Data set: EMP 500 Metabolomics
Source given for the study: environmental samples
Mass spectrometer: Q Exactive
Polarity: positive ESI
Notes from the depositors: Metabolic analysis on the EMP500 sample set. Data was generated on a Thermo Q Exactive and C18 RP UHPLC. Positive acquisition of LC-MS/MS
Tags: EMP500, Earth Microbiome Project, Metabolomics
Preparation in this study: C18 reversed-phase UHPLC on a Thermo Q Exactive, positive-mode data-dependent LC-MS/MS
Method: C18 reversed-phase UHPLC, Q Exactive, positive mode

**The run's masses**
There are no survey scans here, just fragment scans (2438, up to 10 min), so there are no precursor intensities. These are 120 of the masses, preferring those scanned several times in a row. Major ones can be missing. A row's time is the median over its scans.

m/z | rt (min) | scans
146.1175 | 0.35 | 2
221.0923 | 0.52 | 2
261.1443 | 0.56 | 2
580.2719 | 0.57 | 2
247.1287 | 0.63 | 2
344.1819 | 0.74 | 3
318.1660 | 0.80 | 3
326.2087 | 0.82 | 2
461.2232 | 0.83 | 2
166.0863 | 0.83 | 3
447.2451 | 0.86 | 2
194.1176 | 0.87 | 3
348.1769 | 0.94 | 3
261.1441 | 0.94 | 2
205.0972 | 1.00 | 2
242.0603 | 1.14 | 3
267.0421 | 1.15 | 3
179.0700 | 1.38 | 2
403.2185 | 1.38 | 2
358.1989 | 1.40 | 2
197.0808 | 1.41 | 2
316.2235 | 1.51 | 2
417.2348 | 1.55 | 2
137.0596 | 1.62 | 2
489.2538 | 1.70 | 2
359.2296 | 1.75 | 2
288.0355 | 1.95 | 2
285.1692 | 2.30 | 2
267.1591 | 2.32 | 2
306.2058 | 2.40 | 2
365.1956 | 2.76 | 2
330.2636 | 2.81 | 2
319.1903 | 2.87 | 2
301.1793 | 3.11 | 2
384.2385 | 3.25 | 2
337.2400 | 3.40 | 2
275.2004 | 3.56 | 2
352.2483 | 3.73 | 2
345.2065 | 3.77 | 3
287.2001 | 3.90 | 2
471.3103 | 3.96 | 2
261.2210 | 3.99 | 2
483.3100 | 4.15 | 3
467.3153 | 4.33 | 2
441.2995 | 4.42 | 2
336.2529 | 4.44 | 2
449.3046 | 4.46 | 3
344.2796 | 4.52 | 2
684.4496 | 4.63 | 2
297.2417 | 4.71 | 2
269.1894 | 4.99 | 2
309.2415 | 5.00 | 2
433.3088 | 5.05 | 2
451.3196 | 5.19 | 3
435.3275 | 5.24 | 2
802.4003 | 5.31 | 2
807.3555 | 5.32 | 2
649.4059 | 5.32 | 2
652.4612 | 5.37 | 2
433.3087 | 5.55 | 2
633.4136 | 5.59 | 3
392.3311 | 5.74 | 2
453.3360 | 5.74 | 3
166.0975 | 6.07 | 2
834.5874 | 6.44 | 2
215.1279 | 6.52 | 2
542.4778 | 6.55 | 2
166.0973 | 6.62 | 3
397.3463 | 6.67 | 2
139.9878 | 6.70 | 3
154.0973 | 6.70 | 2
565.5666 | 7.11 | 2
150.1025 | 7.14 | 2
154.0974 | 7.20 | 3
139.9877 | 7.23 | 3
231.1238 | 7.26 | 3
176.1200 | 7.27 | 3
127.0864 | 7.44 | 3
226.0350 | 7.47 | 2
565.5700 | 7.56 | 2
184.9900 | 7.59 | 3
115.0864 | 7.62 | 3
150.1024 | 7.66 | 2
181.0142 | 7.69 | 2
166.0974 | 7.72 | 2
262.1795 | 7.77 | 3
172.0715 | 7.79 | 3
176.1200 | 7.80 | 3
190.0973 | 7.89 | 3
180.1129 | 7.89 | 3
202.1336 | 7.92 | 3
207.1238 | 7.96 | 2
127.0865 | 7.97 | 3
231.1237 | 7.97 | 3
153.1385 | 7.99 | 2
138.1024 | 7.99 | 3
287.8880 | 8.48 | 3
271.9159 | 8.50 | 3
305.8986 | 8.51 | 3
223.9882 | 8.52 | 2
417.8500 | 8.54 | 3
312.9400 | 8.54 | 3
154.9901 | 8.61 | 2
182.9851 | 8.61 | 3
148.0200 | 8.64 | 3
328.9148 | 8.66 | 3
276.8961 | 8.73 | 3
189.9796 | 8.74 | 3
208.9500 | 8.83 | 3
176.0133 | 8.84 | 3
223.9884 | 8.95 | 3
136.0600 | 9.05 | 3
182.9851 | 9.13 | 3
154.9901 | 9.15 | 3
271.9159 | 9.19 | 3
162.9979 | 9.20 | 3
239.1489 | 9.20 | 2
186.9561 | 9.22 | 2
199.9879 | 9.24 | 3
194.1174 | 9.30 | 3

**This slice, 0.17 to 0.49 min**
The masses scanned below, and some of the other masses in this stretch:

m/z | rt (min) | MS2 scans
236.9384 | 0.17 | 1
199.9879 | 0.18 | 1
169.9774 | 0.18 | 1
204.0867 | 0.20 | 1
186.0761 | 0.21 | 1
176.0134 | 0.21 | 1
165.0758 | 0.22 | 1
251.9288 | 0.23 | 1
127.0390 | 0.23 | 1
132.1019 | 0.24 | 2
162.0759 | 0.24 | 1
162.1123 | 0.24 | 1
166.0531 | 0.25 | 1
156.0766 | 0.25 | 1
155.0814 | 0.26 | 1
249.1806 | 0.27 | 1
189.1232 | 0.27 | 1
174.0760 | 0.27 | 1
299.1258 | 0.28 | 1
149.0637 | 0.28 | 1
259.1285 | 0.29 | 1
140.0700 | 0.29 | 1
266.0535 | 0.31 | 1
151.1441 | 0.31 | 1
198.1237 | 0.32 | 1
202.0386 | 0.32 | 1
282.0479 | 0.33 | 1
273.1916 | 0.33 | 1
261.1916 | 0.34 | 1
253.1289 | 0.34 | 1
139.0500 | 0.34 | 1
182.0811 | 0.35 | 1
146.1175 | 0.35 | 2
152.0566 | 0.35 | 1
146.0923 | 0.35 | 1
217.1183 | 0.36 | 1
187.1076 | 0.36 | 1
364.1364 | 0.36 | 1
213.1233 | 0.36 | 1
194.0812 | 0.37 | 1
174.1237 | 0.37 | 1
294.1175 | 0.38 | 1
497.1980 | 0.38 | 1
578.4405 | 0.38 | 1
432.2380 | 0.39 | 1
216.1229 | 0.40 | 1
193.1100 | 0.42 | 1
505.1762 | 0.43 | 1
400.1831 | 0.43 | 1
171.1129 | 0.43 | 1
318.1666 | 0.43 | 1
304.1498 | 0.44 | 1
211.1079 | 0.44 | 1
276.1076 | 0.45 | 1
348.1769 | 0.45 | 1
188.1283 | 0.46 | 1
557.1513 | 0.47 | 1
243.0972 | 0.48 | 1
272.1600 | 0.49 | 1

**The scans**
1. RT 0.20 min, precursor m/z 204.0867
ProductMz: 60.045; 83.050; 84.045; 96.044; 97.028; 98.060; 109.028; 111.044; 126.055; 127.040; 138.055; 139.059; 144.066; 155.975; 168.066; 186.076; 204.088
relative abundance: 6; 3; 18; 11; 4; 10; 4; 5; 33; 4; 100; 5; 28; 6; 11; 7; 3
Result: Peaks explained: 168.066 C8H10NO3+, 144.066 C6H10NO3+, 138.055 C7H8NO2+, 126.055 C6H8NO2+, 96.044 C5H6NO+, 84.045 C4H6NO+. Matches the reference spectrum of N-acetylglucosamine. Formula C8H15NO6, ion [M+H-H2O]+, structure OC(C)=NC1C(O)OC(CO)C(O)C1O. Ambiguous: N-Acetyl-D-Mannosamine (CC(=O)NC(C=O)C(O)C(O)C(O)CO) fits too. Compound class: Organooxygen compounds.

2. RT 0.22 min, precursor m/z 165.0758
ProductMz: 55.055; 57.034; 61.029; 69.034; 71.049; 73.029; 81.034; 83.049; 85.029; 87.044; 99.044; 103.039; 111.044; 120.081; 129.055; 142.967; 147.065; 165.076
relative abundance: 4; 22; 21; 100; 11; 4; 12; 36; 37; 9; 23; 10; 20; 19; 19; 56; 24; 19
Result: Assigned product ions: 85.029 C4H5O2+, 83.049 C5H7O+, 69.034 C4H5O+. Tentative: Mannitol (C6H14O6, [M+H-H2O]+), OCC(O)C(O)C(O)C(O)CO, or a close isomer. (Organooxygen compounds)

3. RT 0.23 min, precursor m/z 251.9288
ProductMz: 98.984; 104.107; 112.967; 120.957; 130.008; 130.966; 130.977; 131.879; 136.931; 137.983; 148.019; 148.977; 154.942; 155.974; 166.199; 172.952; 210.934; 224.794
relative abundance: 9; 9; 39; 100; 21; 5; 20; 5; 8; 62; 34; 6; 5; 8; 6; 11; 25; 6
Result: Reads as inorganic or metal-containing ion.

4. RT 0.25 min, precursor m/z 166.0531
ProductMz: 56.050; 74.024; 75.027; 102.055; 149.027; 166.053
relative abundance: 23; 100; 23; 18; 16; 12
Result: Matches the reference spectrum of Methionine sulfoxide. Formula C5H11NO3S, ion [M+H]+, structure CS(=O)CCC(N)C(=O)O. Regioisomers cannot be ruled out by MS2. Belongs to Carboxylic acids and derivatives.

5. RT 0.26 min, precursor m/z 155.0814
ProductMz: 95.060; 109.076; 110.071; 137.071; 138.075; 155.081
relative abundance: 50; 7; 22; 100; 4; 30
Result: Fragments: 137.071 C7H9N2O+, 109.076 C6H9N2+, 95.060 C5H7N2+. Ion C7H11N2O2+, likely [M+H]+ of C7H10N2O2; structure open.
Structure candidates for C7H10N2O2 [M+H]+, most likely first:
- 0.13 3-(1-methylimidazol-4-yl)propanoic acid, Cn1cnc(CCC(=O)O)c1
- 0.87 none of these

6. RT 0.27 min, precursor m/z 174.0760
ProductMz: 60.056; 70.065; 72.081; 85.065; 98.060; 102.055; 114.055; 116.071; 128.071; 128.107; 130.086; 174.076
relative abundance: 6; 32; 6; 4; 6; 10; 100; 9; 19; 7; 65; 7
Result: Fragments: 130.086 C6H12NO2+, 128.071 C6H10NO2+, 116.071 C5H10NO2+, 114.055 C5H8NO2+, 102.055 C4H8NO2+, 70.065 C4H8N+. Ion C7H12NO4+, likely [M+H]+ of C7H11NO4; structure open. Likely class: Carboxylic acids and derivatives.

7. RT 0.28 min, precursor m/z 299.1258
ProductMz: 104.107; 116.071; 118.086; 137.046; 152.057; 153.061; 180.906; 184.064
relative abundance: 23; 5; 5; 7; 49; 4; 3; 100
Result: Small ions: 116.071 C5H10NO2+, 104.107 C5H14NO+. Possible markers: 104.107 (choline).

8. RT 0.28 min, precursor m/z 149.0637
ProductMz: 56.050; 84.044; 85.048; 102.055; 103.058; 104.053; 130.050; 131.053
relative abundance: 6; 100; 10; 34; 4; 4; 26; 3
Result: [M+H]+ of C5H9NO4, probably glutamic acid, NC(CCC(=O)O)C(=O)O. Likely class: Carboxylic acids and derivatives. What was isolated is the M+1 isotope of that ion.

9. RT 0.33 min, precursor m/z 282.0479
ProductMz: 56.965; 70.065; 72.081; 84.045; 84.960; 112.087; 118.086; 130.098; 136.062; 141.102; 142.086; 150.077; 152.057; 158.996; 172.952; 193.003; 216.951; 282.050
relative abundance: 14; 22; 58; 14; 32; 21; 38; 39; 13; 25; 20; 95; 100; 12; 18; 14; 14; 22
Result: Small ions: 118.086 C5H12NO2+, 112.087 C5H10N3+, 84.045 C4H6NO+, 72.081 C4H10N+, 70.065 C4H8N+. Possible markers: 70.065 (proline immonium). Formula candidates: C10H12N5OS2+ 0.34.

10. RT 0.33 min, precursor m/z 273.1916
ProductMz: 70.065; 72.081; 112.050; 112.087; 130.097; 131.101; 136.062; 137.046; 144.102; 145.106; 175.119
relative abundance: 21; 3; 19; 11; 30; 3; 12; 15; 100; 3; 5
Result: Peaks explained: 144.102 C7H14NO2+, 130.097 C5H12N3O+, 112.050 C4H6N3O+, 70.065 C4H8N+. The ion is C12H25N4O3+. Likely class: Carboxylic acids and derivatives.

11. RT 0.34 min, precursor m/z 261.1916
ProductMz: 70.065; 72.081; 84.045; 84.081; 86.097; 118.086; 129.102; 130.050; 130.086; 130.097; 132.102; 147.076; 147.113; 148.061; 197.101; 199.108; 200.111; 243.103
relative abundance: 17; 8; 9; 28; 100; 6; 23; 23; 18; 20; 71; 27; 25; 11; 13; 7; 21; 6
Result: Peaks explained: 147.076 C5H11N2O3+, 132.102 C6H14NO2+, 130.050 C5H8NO3+, 129.102 C6H13N2O+, 86.097 C5H12N+, 84.081 C5H10N+. Ion formula probably C11H25N4O3+. Likely class: Carboxylic acids and derivatives.

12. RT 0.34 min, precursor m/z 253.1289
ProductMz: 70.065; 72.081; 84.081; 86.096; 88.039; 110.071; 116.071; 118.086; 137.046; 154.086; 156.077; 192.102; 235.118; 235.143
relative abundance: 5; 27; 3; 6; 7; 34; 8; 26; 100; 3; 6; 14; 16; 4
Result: Neutral losses: H2O to 235.118. Peaks explained: 137.046 C5H5N4O+, 110.071 C5H8N3+. Tentatively Histidylproline, NC(Cc1c[nH]cn1)C(=O)N1CCCC1C(=O)O or a related isomer (C11H16N4O3, [M+H]+). Likely class: Carboxylic acids and derivatives.

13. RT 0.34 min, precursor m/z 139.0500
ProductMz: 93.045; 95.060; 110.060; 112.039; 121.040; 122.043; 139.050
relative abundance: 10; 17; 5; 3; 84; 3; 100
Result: Peaks explained: 121.040 C6H5N2O+, 95.060 C5H7N2+, 93.045 C5H5N2+. [M+H]+, C6H6N2O2, O=C(O)C=Cc1c[nH]cn1, Urocanic acid [level 2]. Class: Organoheterocyclic compounds / Azoles.

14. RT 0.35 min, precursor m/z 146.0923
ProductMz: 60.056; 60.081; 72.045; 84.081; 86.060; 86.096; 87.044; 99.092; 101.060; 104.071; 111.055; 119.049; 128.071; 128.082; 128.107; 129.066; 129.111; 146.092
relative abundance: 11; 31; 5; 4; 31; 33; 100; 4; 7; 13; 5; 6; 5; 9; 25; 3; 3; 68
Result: Peaks explained: 87.044 C4H7O2+, 86.060 C4H8NO+, 60.081 C3H10N+. Ion C5H12N3O2+, likely [M+H]+ of C5H11N3O2; structure open.
Structure candidates for C5H11N3O2 [M+H]+, most likely first:
- 0.33 4-guanidinobutanoic acid, NC(N)=NCCCC(=O)O
- 0.06 4-(hydrazinylmethylideneamino)butanoic acid, NN=CNCCCC(=O)O
- 0.61 none of these

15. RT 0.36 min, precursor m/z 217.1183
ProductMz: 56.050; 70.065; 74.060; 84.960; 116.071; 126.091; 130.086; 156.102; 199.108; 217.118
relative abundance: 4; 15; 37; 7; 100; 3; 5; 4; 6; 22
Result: Fragments: 116.071 C5H10NO2+, 74.060 C3H8NO+. Level 2: H-thr-pro-oh | C9H16N2O4 | [M+H]+ | CC(O)C(N)C(=O)N1CCCC1C(=O)O. Compound class: Carboxylic acids and derivatives.

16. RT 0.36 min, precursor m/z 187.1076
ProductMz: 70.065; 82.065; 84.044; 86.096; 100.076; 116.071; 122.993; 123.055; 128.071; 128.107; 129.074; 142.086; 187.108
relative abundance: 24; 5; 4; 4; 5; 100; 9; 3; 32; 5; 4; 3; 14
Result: Assigned product ions: 128.071 C6H10NO2+, 116.071 C5H10NO2+, 82.065 C5H8N+, 70.065 C4H8N+. Ion C8H15N2O3+, likely [M+H]+ of C8H14N2O3; structure open. Likely class: Carboxylic acids and derivatives.
Structure candidates for C8H14N2O3 [M+H]+, most likely first:
- 0.47 Alanyl-proline, CC(N)C(=O)N1CCCC1C(=O)O
- 0.04 1-[2-(methylamino)acetyl]pyrrolidine-2-carboxylic acid, CNCC(=O)N1CCCC1C(=O)O
- 0.49 none of these

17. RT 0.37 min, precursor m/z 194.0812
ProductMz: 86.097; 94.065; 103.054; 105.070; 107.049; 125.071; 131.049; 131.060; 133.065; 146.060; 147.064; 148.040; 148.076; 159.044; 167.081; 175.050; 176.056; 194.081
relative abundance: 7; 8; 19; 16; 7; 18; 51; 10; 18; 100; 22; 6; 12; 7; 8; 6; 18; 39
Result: Assigned product ions: 146.060 C9H8NO+, 131.049 C9H7O+. Ion C10H12NO3+, likely [M+H]+ of C10H11NO3; structure open.

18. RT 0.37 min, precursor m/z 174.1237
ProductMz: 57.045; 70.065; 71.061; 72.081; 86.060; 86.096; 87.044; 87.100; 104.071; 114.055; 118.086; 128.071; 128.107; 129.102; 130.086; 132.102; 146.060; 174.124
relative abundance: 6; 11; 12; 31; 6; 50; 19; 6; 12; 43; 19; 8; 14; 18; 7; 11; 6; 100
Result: Assigned ions: 114.055 C5H8NO2+, 86.096 C5H12N+, 72.081 C4H10N+. Ion C7H16N3O2+, likely [M+H]+ of C7H15N3O2; structure open. Likely class: Carboxylic acids and derivatives.
Structure candidates for C7H15N3O2 [M+H]+, most likely first:
- 0.05 CN=C(N)NC(C(=O)O)C(C)C (in silico)
- 0.04 CN=C(NC)NCCCC(=O)O (in silico)
- 0.04 NIO, CC(=N)NCCCC(N)C(=O)O
- 0.87 none of these

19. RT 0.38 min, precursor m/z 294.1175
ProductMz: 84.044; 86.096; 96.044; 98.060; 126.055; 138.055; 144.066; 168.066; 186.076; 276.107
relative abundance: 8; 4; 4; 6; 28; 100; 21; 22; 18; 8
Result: Fragments: 168.066 C8H10NO3+, 144.066 C6H10NO3+, 138.055 C7H8NO2+, 126.055 C6H8NO2+. Level 2: N-Acetylmuramic Acid | C11H19NO8 | [M+H]+ | C1(CO)OC(O)C(NC(C)=O)C(OC(C)C(=O)O)C1O No standard was run, so an isomer is possible. Belongs to Organic oxygen compounds > Organooxygen compounds.

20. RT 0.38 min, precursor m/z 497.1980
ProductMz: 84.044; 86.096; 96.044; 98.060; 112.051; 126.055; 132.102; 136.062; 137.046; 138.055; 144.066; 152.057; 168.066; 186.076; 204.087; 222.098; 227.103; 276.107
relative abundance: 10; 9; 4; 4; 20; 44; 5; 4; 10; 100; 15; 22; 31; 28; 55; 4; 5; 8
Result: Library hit: (NAG)(NAM)-None; C19H32N2O13; [M+H]+; CC(=O)NC1C(OC2C(CO)OC(O)C(NC(C)=O)C2OC(C)C(=O)O)OC(CO)C(O)C1O. (Organic oxygen compounds > Organooxygen compounds)

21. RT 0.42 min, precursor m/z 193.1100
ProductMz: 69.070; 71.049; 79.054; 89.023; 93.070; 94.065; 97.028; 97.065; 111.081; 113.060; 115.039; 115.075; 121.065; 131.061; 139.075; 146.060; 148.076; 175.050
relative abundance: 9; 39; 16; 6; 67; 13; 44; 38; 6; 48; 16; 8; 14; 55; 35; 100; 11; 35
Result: Small ions: 131.061 C8H7N2+, 94.065 C6H8N+, 71.049 C4H7O+, 69.070 C5H9+.

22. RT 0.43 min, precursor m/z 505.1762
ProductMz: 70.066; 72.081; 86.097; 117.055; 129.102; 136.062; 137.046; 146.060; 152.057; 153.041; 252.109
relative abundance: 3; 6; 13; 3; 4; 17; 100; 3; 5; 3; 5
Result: Small ions: 86.097 C5H12N+, 72.081 C4H10N+.

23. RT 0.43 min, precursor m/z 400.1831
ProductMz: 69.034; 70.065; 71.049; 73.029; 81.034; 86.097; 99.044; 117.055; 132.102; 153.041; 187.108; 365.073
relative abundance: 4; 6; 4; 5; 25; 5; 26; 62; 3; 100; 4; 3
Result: Small ions: 117.055 C5H9O3+, 81.034 C5H5O+, 70.065 C4H8N+.

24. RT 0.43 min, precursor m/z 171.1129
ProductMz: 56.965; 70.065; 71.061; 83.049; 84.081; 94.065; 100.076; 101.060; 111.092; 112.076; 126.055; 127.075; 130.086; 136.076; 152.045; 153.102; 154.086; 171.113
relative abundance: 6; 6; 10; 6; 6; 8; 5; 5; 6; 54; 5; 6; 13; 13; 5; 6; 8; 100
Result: Assigned ions: 136.076 C8H10NO+, 130.086 C6H12NO2+, 112.076 C6H10NO+. The ion is C8H15N2O2+.

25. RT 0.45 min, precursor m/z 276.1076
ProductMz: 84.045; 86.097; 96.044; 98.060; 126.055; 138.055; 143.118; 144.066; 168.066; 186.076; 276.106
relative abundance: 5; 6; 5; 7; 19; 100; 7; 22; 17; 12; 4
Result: Comes out with scan 19, and the two masses fit one molecule, C11H19NO8, as [M+H]+ there and [M+H-H2O]+ here. So this ion is probably C11H18NO7+.

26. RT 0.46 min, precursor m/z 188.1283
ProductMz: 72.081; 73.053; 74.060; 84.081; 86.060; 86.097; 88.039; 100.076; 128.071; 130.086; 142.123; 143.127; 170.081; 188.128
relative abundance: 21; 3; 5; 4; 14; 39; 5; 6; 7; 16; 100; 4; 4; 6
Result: Fragments: 142.123 C8H16NO+, 86.097 C5H12N+, 72.081 C4H10N+. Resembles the [M+H]+ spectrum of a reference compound (CCC=CC(=O)NC(C(=O)O)C(C)C, m/z 200.1281); the precursor differs by -C. So [M+H]+ of C9H17NO3. The link is tentative.

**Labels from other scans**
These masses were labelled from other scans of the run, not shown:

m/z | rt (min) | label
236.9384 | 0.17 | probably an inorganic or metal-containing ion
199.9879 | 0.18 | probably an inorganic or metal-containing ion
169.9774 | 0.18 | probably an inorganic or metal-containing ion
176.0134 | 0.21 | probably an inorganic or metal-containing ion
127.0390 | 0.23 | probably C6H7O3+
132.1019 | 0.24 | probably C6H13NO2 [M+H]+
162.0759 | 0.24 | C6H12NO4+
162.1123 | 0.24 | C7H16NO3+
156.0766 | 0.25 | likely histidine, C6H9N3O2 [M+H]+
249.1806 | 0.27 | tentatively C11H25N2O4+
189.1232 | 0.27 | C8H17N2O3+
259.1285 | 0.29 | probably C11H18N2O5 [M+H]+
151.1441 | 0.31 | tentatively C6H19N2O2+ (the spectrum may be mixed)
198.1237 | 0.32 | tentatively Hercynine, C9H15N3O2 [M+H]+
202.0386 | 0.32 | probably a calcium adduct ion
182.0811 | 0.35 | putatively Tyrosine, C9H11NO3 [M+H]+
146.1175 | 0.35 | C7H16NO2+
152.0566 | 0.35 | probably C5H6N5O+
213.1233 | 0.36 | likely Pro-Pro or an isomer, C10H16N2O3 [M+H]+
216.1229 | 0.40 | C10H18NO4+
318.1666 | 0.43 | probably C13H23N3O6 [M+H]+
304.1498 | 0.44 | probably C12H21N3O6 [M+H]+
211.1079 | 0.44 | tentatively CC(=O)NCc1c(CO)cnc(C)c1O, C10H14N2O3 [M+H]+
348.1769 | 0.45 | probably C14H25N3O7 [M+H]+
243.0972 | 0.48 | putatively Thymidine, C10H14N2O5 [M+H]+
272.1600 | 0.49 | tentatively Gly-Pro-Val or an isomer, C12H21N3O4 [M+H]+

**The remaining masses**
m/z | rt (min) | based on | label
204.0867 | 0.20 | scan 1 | putatively N-acetylglucosamine or an isomer, C8H15NO6 [M+H-H2O]+
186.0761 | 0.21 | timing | probably [M+H-2H2O]+ of the molecule that gives 204.0867 (putatively N-acetylglucosamine or an isomer)
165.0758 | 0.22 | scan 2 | tentatively Mannitol or an isomer, C6H14O6 [M+H-H2O]+
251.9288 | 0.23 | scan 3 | probably an inorganic or metal-containing ion
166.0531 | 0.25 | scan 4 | putatively Methionine sulfoxide, C5H11NO3S [M+H]+
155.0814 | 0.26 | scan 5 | probably C7H10N2O2 [M+H]+
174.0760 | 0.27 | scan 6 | probably C7H11NO4 [M+H]+
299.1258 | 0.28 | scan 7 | not assigned
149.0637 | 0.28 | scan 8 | perhaps an isotope peak of C5H10NO4+
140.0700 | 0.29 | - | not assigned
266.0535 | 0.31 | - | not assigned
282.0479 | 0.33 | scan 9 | not assigned
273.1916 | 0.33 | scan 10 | C12H25N4O3+
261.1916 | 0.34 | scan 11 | tentatively C11H25N4O3+
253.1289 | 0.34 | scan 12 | tentatively Histidylproline or an isomer, C11H16N4O3 [M+H]+
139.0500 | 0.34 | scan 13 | putatively Urocanic acid, C6H6N2O2 [M+H]+
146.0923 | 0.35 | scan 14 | probably C5H11N3O2 [M+H]+
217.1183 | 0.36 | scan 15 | putatively H-thr-pro-oh, C9H16N2O4 [M+H]+
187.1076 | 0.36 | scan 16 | probably C8H14N2O3 [M+H]+
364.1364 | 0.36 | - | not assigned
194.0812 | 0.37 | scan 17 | probably C10H11NO3 [M+H]+
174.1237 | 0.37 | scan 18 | probably C7H15N3O2 [M+H]+
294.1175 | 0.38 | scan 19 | putatively N-Acetylmuramic Acid, C11H19NO8 [M+H]+
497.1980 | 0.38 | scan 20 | putatively (NAG)(NAM)-None, C19H32N2O13 [M+H]+
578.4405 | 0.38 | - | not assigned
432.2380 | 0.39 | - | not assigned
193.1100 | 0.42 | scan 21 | not assigned
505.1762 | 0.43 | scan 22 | not assigned
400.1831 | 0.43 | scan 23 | not assigned
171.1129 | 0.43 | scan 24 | C8H15N2O2+
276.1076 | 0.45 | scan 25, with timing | probably [M+H-H2O]+ of the molecule that gives 294.1175 (putatively N-Acetylmuramic Acid)
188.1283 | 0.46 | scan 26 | probably C9H17NO3 [M+H]+
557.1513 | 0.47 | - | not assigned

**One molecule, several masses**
- At 0.20 min, 2 masses probably come from one molecule, putatively N-acetylglucosamine or an isomer (C8H15NO6): 204.0867 [M+H-H2O]+ and 186.0761 [M+H-2H2O]+.
- At 0.38 min, 2 masses probably come from one molecule, putatively N-Acetylmuramic Acid (C11H19NO8): 294.1175 [M+H]+ and 276.1076 [M+H-H2O]+.